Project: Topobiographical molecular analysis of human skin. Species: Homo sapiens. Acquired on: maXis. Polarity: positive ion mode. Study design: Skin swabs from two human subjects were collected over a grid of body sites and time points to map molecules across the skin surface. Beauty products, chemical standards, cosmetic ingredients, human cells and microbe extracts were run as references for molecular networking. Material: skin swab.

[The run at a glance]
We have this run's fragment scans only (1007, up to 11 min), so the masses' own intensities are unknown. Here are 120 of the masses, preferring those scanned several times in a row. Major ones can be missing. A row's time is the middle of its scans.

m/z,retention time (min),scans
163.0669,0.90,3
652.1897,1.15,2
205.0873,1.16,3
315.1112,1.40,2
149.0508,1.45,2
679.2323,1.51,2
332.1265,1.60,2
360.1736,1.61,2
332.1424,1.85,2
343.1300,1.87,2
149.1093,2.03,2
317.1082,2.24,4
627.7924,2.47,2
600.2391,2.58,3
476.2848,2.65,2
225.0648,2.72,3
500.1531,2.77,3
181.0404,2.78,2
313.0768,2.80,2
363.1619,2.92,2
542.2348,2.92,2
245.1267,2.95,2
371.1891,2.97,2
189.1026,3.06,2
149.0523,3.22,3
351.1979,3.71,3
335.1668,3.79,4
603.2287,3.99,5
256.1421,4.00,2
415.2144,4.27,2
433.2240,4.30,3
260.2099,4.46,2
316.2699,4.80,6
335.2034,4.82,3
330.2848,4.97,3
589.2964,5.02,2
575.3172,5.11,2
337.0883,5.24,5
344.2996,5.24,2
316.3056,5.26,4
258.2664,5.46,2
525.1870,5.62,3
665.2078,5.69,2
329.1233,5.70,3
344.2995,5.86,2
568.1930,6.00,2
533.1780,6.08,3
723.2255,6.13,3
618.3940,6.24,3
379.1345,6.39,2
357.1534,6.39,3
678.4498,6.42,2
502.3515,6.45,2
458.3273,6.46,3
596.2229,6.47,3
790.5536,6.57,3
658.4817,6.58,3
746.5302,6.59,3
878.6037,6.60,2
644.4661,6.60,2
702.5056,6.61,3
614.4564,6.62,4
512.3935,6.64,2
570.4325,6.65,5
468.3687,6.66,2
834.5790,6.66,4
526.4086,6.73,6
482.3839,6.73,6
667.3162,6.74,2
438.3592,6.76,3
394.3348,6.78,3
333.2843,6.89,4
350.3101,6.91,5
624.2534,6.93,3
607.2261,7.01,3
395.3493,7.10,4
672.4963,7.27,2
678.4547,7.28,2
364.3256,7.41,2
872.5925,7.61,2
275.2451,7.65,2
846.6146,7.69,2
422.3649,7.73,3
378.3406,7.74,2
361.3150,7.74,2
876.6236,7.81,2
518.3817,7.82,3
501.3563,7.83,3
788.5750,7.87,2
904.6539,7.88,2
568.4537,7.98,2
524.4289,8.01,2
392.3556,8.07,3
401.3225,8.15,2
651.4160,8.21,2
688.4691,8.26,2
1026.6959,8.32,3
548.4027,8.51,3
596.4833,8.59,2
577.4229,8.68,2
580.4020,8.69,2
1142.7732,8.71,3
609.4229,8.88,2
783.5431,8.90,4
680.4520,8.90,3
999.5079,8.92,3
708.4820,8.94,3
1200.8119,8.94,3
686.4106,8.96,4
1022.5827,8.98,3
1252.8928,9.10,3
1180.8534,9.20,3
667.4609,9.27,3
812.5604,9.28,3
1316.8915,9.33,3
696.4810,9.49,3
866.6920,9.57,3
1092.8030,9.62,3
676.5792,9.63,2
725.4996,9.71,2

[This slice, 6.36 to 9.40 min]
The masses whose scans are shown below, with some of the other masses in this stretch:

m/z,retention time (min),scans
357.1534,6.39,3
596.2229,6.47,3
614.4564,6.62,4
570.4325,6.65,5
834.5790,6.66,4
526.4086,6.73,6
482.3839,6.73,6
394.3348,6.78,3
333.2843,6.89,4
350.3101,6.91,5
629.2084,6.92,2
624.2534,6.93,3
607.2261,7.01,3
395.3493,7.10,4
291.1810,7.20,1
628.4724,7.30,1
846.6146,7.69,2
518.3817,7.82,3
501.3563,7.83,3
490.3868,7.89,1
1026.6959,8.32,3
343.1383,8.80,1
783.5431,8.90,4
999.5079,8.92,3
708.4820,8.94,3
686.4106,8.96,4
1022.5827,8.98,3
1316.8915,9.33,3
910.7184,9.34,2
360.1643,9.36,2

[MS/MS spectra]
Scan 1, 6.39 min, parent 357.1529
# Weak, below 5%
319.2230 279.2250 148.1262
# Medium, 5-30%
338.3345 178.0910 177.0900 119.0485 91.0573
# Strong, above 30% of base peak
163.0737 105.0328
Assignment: Best ion formula, uncertain: C17H25O8+. This spectrum alone may not be enough to confirm it. (p = 0.62)

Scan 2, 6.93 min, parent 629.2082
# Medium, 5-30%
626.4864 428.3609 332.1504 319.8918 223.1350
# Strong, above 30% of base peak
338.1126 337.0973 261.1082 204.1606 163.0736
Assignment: Best ion formula, uncertain: C26H38NaO16+. This ion alone may not settle the call. (p = 0.72)

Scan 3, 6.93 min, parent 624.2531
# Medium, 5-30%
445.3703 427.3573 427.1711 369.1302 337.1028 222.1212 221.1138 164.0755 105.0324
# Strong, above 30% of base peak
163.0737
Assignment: Best ion formula, uncertain: C26H42NO16+. This scan alone may not settle the call. (p = 0.79)

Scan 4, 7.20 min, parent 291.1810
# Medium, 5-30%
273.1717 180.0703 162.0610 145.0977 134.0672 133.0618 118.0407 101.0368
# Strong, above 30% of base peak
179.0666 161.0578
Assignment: Assigned ions: 273.1717 C15H21N4O+, 161.0578 C10H9O2+, 145.0977 C6H13N2O2+, 101.0368 C8H5+. Best ion formula, uncertain: C15H23N4O2+. (p = 0.55).
Structure candidates for C15H22N4O2 [M+H]+, most likely first:
- COc1ccc(C=CC(=O)NCCCCNC(=N)N)cc1 (in silico) 16%
- not listed 84%

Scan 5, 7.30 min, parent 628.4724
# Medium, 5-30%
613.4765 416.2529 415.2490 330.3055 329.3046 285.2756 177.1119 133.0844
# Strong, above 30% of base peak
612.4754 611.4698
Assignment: Peaks explained: 415.2490 C22H39O5S+, 329.3046 C20H41O3+. Best ion formula, uncertain: C34H66N3O5S+. (p = 0.50).
Structure candidates for C34H65N3O5S [M+H]+, most likely first:
- Squalamine, CC(C)C(CCC(C)C1CCC2C3C(O)CC4CC(NCCCNCCCCN)CCC4(C)C3CCC12C)OS(=O)(=O)O 36%
- not listed 64%

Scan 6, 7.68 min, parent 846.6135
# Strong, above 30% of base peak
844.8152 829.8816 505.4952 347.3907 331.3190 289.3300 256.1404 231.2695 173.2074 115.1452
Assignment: Best ion formula, uncertain: C46H89NO10P+. This scan alone may not settle the call.

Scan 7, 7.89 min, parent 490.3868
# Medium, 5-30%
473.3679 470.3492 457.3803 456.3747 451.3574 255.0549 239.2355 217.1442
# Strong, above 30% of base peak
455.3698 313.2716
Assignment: Best ion formula, uncertain: C30H52NO4+. This ion alone may not settle the call. (p = 0.81)

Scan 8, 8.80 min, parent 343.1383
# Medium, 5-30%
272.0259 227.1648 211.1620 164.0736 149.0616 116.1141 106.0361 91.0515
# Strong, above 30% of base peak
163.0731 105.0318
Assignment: C16H23O8+; most likely C16H22O8 as [M+H]+. No structure assigned. This scan alone may not settle the call. (p = 0.71)

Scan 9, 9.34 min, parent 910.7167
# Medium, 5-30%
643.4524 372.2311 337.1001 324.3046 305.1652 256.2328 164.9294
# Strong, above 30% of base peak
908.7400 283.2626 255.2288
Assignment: Best ion formula, uncertain: C56H96NO8+. This ion alone may not settle the call.

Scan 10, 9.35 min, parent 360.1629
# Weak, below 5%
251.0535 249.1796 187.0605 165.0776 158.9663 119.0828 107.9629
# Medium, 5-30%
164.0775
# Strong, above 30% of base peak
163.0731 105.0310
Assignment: Best ion formula, uncertain: C16H26NO8+. This scan alone may not settle the call. (p = 0.70)

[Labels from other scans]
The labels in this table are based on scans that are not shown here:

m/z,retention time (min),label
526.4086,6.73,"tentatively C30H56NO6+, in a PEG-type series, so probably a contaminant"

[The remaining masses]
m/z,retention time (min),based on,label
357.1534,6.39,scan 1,tentatively C17H25O8+
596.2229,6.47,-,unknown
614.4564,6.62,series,"probably a PEG-type polymer or detergent, one of a series 44.026 Da apart in neutral mass"
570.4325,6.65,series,"probably a PEG-type polymer or detergent, one of a series 44.026 Da apart in neutral mass"
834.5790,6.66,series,"probably a PEG-type polymer or detergent, one of a series 44.026 Da apart in neutral mass"
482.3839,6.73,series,"probably a PEG-type polymer or detergent, one of a series 44.026 Da apart in neutral mass"
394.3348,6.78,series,"probably a PEG-type polymer or detergent, one of a series 44.026 Da apart in neutral mass"
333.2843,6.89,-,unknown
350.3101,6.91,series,"probably a PEG-type polymer or detergent, one of a series 44.026 Da apart in neutral mass"
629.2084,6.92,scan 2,tentatively C26H38NaO16+
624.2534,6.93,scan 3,tentatively C26H42NO16+
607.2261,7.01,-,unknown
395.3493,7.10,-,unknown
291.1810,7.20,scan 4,tentatively C15H23N4O2+
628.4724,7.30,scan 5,tentatively C34H66N3O5S+
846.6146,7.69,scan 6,tentatively C46H89NO10P+
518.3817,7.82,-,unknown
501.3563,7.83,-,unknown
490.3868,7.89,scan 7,tentatively C30H52NO4+
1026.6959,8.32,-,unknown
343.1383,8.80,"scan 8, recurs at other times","probably C16H22O8 [M+H]+ (perhaps background, or a peak's tail)"
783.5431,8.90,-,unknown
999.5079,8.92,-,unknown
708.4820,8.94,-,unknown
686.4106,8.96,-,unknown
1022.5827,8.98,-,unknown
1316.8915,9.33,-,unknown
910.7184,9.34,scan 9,tentatively C56H96NO8+
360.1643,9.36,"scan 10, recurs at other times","tentatively C16H26NO8+ (perhaps background, or a peak's tail)"